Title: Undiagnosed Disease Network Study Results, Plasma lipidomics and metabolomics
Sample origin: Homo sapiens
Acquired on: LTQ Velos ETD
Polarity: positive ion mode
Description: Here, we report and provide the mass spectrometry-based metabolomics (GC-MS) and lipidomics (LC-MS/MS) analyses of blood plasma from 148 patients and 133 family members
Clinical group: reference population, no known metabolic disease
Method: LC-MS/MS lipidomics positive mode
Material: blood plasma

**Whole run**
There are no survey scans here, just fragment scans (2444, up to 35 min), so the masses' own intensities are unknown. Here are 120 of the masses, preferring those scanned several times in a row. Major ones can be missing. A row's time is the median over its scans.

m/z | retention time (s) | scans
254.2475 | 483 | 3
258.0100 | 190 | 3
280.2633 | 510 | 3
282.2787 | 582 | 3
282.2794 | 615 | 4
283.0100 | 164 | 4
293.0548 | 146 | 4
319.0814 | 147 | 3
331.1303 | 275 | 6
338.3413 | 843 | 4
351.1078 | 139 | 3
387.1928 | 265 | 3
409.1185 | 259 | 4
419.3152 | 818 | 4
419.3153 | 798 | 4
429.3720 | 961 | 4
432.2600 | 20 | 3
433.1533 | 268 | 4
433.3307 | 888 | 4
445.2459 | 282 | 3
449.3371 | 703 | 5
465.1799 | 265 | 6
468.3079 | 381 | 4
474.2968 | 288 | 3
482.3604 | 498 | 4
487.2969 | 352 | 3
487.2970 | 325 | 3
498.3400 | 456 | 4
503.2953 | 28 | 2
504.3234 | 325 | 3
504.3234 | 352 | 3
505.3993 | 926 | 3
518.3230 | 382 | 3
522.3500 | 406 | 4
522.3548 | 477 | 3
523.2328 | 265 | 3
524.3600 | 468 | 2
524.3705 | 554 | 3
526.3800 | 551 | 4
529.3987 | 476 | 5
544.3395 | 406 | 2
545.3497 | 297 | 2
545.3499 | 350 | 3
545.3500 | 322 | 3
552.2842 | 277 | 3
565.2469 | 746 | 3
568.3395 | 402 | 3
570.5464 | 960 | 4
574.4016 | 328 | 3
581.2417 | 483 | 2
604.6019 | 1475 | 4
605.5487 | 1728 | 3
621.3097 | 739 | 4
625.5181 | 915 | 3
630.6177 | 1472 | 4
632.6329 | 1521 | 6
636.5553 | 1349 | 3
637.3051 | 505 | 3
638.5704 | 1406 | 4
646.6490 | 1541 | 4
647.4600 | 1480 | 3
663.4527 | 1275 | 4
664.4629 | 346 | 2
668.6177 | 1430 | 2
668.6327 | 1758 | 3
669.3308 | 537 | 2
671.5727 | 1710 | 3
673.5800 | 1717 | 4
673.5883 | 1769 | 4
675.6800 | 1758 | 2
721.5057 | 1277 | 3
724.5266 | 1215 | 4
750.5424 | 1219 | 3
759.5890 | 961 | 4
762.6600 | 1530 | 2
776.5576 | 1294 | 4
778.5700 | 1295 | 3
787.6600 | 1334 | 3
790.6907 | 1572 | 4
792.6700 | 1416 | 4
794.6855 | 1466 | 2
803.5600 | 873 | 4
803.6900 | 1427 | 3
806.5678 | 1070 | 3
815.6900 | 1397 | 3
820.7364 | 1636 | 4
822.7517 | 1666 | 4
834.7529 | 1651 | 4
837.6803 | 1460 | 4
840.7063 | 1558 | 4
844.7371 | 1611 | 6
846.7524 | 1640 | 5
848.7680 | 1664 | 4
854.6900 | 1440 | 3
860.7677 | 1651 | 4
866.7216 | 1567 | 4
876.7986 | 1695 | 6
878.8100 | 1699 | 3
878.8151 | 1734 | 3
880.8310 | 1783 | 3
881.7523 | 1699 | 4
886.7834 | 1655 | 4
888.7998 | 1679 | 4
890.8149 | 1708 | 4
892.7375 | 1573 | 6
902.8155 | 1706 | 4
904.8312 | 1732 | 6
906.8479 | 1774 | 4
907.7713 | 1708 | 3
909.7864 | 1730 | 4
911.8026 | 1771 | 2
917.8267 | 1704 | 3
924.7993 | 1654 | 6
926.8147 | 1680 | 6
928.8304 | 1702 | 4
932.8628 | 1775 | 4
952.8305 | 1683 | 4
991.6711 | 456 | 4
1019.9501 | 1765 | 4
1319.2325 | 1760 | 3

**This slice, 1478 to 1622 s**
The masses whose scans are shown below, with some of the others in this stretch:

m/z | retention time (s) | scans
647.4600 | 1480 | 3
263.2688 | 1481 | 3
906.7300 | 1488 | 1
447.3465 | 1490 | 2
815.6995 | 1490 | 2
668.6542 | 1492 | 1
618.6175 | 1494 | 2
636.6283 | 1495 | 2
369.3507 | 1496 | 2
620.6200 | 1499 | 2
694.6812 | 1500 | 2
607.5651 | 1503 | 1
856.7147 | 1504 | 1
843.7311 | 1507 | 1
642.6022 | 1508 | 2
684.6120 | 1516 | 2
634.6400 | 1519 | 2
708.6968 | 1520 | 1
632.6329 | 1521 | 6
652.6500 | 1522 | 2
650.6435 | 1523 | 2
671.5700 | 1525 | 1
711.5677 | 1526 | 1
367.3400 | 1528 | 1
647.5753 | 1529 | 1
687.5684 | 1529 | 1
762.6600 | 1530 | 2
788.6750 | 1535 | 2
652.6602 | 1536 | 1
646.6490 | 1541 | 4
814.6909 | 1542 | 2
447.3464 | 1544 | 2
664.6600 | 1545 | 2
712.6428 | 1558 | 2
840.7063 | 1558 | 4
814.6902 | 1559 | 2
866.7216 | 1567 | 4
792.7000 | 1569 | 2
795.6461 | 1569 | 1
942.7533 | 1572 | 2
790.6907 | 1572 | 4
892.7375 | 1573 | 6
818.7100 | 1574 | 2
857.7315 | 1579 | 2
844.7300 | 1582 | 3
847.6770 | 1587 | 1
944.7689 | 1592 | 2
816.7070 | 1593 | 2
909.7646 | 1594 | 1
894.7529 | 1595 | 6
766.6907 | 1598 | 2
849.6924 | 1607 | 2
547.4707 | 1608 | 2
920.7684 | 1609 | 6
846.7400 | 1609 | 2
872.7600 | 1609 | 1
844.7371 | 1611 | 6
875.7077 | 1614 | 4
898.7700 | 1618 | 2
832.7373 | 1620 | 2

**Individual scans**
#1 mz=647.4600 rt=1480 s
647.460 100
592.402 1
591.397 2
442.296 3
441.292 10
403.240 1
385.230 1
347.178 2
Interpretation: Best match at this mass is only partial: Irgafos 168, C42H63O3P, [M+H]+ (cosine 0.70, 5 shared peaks). No confident formula. Precursor loses C4H8 to 591.397.

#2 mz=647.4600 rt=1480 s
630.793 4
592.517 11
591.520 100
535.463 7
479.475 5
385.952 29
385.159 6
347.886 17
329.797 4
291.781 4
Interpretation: Composition C42H64O3P+; not identified further. This scan alone may not settle the call.

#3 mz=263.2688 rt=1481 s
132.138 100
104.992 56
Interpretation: Ion formula probably C14H35N2O2+. This scan alone may not settle the call. Confidence 0.73.
Peaks: 132.138 C7H18NO+ (loss of C7H17NO)

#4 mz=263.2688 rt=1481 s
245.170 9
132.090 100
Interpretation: Ion formula probably C14H35N2O2+. This scan alone may not settle the call.

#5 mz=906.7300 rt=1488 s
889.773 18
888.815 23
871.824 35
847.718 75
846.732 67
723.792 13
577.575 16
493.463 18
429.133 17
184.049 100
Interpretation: Ion formula probably C54H101NO7P+. This scan alone may not settle the call.

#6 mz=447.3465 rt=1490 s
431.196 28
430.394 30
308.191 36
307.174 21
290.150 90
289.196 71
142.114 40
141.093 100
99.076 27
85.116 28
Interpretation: Ion formula probably C28H47O4+. Much of the strong signal is not assigned to this ion.

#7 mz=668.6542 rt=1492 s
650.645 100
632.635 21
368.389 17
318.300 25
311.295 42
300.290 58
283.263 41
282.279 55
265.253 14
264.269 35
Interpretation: Likely the lipid Cer 42:0;O3 (C42H85NO4, [M+H]+). Confidence 0.75.
Peaks: 264.269 C18H34N+ | 265.253 C18H33O+ | 282.279 C18H36NO+ | 283.263 C18H35O2+ | 300.290 C18H38NO2+ | 311.295 C20H39O2+ | 318.300 C18H40NO3+ | 368.389 C24H50NO+ | 632.635 C42H82NO2+ (loss of 2 H2O) | 650.645 C42H84NO3+ (loss of H2O)

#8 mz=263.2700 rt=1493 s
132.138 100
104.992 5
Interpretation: Ion formula probably C14H35N2O2+. Confidence 0.74.
Peaks: 132.138 C7H18NO+ (loss of C7H17NO)

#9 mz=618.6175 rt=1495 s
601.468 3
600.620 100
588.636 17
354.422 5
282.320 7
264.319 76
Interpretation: Reads as inorganic or metal-containing ion. This scan alone may not settle the call. Confidence 0.78.

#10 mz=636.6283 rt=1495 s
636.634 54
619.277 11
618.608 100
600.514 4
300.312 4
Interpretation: Reads as inorganic or metal-containing ion. This scan alone may not settle the call. Confidence 0.78.

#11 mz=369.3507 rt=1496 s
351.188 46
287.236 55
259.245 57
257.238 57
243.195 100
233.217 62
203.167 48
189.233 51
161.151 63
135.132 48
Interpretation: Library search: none. No confident formula.

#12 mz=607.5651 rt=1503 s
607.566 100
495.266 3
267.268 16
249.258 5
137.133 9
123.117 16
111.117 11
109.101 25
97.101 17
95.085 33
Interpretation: Composition C39H75O4+; not identified further. Confidence 1.00.
Peaks: 95.085 C7H11+ | 97.101 C7H13+ | 109.101 C8H13+ | 111.117 C8H15+ | 123.117 C9H15+ | 137.133 C10H17+ | 249.258 C18H33+ | 267.268 C18H35O+ | 607.566 C39H75O4+ (precursor)

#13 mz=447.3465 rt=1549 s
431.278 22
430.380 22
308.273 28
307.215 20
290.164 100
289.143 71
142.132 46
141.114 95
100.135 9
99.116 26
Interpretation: Ion formula probably C28H47O4+. This scan alone may not settle the call. Much of the strong signal is not assigned to this ion.

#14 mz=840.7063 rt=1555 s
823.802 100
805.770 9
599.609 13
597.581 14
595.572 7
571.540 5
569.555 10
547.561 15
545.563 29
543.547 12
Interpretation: Ion formula probably C53H94NO6+. This scan alone may not settle the call. Much of the strong signal is not assigned to this ion.

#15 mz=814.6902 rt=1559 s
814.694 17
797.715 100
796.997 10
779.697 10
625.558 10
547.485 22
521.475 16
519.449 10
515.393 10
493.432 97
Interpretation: Ion formula probably C51H92NO6+.

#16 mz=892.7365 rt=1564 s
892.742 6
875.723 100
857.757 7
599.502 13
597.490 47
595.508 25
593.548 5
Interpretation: Composition C57H98NO6+; not identified further.

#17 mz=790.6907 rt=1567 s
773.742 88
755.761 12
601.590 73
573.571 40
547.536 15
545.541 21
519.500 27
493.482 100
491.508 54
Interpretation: Composition C49H92NO6+; not identified further. This scan alone may not settle the call.

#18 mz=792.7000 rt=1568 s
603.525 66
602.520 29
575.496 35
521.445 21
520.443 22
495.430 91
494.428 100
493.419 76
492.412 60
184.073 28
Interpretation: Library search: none. No confident formula.

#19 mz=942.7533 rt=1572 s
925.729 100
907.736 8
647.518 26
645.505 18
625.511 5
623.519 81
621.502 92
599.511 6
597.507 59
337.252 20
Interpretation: Ion formula probably C61H100NO6+.
Peaks: 337.252 C24H33O+ | 597.507 C36H69O6+ | 621.502 C45H65O+ | 623.519 C45H67O+ | 925.729 C61H97O6+ (loss of NH3)

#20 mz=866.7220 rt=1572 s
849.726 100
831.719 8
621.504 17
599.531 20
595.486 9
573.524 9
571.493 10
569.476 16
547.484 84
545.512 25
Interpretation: Composition C55H96NO6+; not identified further. This scan alone may not settle the call.

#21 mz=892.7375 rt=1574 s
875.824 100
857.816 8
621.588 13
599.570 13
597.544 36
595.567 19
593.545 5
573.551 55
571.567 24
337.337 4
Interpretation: Ion formula probably C57H98NO6+.

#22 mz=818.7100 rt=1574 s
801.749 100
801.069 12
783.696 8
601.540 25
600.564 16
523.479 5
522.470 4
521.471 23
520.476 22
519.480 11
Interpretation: Ion formula probably C51H94NO6+. What was isolated is the M+2 isotope of that ion.

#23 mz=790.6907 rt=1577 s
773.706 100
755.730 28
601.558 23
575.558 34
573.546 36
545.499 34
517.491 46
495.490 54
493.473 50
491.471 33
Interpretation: Ion formula probably C49H92NO6+.

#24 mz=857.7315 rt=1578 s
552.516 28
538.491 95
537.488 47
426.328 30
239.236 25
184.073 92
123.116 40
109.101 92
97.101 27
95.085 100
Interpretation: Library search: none. No confident formula. Fragments with one fitting formula: 123.116 C9H15+, 109.101 C8H13+, 97.101 C7H13+, 95.085 C7H11+.

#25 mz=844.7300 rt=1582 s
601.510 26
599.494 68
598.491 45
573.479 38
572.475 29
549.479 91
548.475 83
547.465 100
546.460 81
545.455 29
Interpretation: Composition C53H96NO6+; not identified further. What was isolated is the M+2 isotope of that ion.

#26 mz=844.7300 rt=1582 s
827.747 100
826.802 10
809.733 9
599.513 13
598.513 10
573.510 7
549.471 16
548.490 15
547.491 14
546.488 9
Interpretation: Composition C53H96NO6+; not identified further. What was isolated is the M+2 isotope of that ion.

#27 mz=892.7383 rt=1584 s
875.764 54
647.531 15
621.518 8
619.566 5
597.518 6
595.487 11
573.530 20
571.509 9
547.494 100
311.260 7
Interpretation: Ion formula probably C57H98NO6+. Confidence 0.88.
Peaks: 547.494 C32H67O6+ | 571.509 C38H67O3+ | 619.566 C40H75O4+

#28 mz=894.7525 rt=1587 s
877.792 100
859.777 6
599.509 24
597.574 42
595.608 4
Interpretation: Ion formula probably C57H100NO6+. This scan alone may not settle the call. Much of the strong signal is not assigned to this ion.

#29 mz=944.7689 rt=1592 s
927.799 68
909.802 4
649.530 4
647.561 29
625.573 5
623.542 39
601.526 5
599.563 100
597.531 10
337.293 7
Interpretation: Ion formula probably C61H102NO6+. Confidence 0.70.
Peaks: 625.573 C46H73+ | 647.561 C41H75O5+

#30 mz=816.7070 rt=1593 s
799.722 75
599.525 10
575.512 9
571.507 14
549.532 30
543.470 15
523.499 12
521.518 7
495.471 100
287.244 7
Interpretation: Ion formula probably C51H94NO6+. Much of the strong signal is not assigned to this ion.

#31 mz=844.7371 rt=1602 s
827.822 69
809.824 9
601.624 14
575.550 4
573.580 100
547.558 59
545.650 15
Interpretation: Composition C53H98NO6+; not identified further. This scan alone may not settle the call.

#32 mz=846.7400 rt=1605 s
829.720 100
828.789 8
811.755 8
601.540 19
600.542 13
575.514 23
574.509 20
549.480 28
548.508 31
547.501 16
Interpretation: Ion formula probably C53H98NO6+. What was isolated is the M+2 isotope of that ion.

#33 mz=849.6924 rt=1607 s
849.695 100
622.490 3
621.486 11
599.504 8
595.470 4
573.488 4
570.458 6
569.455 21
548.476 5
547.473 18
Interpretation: Ion formula probably C53H94NaO6+.
Peaks: 547.473 C35H63O4+ | 573.488 C37H65O4+ | 599.504 C39H67O4+ | 621.486 C39H66NaO4+ | 849.695 C53H94NaO6+ (precursor)

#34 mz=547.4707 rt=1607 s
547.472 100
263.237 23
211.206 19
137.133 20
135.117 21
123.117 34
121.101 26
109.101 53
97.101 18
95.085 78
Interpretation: Composition C35H63O4+; not identified further. Confidence 0.97.
Peaks: 95.085 C7H11+ | 97.101 C7H13+ | 109.101 C8H13+ | 121.101 C9H13+ | 123.117 C9H15+ | 135.117 C10H15+ | 137.133 C10H17+ | 211.206 C14H27O+ | 263.237 C18H31O+ | 547.472 C35H63O4+ (precursor)

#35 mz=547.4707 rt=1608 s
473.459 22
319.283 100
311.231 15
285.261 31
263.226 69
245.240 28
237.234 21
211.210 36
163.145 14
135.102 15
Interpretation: Ion formula probably C35H63O4+. This scan alone may not settle the call.

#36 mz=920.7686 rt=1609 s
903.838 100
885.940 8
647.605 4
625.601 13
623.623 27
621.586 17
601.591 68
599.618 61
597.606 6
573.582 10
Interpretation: Ion formula probably C59H102NO6+.

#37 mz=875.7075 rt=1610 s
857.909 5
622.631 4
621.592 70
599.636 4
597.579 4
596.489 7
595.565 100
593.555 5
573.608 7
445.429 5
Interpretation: Ion formula probably C55H96NaO6+.
Peaks: 595.565 C38H75O4+ | 597.579 C38H77O4+ | 621.592 C42H78NaO+

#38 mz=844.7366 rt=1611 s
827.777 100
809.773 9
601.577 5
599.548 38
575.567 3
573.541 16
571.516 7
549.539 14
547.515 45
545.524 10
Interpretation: Ion formula probably C53H98NO6+. This scan alone may not settle the call.

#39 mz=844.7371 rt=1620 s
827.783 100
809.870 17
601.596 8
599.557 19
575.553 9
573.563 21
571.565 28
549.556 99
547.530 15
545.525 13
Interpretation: Ion formula probably C53H98NO6+.

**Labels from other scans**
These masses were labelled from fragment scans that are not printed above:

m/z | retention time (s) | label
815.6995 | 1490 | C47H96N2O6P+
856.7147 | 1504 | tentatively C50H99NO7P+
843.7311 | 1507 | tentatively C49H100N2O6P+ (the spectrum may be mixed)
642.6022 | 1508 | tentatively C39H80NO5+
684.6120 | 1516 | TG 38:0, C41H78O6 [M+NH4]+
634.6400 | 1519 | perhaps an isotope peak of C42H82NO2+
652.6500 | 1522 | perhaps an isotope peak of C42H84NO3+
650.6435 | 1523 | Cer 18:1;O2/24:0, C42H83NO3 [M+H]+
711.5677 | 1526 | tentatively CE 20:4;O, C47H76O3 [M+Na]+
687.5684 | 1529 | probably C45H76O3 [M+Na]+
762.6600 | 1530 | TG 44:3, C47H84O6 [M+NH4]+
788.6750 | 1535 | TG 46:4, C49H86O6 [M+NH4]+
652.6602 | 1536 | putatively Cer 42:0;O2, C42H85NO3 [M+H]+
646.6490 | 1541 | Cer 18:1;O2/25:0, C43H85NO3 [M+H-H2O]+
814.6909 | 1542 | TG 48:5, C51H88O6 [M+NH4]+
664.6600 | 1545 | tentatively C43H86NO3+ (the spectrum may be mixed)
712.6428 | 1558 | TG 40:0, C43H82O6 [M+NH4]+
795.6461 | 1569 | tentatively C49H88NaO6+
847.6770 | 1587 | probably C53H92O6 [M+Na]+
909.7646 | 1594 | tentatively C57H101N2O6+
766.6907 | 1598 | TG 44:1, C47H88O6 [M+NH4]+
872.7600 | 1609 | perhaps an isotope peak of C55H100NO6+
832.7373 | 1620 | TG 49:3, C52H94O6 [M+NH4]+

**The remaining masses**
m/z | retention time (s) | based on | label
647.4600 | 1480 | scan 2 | probably C42H64O3P+
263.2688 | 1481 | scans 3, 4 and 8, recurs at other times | tentatively C14H35N2O2+ (perhaps background, or a peak's tail)
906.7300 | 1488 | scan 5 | tentatively C54H101NO7P+
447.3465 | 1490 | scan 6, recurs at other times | tentatively C28H47O4+ (the spectrum may be mixed) (perhaps background, or a peak's tail)
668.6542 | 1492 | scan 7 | likely Cer 42:0;O3, C42H85NO4 [M+H]+
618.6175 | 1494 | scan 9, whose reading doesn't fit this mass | unassigned
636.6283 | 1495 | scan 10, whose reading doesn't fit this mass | unassigned
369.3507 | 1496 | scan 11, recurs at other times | unassigned (perhaps background, or a peak's tail)
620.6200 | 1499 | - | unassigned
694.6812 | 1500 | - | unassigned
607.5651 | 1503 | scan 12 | C39H75O4+
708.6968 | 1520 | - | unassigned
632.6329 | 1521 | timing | probably [M+H-H2O]+ of the molecule that gives 650.6435 (Cer 18:1;O2/24:0)
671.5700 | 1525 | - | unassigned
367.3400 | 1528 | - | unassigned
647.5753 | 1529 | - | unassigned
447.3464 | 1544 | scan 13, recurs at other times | tentatively C28H47O4+ (the spectrum may be mixed) (perhaps background, or a peak's tail)
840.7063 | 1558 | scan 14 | tentatively C53H94NO6+ (the spectrum may be mixed)
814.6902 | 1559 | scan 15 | tentatively C51H92NO6+
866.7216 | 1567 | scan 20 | probably C55H96NO6+
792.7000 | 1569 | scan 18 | unassigned
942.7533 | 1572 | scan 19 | tentatively C61H100NO6+
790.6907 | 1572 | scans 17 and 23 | probably C49H92NO6+
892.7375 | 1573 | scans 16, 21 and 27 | probably C57H98NO6+
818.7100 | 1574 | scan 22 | perhaps an isotope peak of C51H94NO6+
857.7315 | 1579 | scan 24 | unassigned
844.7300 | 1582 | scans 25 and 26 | perhaps an isotope peak of C53H96NO6+
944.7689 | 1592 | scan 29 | tentatively C61H102NO6+
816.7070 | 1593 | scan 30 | tentatively C51H94NO6+ (the spectrum may be mixed)
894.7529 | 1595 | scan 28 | tentatively C57H100NO6+ (the spectrum may be mixed)
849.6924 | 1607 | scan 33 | tentatively C53H94NaO6+
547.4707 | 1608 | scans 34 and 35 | C35H63O4+
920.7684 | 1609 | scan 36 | tentatively C59H102NO6+
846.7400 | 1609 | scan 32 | perhaps an isotope peak of C53H98NO6+
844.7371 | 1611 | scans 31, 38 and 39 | probably C53H98NO6+
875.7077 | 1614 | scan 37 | tentatively C55H96NaO6+
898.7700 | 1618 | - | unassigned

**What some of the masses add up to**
- At 1523 s, 2 masses probably come from one molecule, Cer 18:1;O2/24:0 (C42H83NO3): 650.6435 [M+H]+ and 632.6329 [M+H-H2O]+.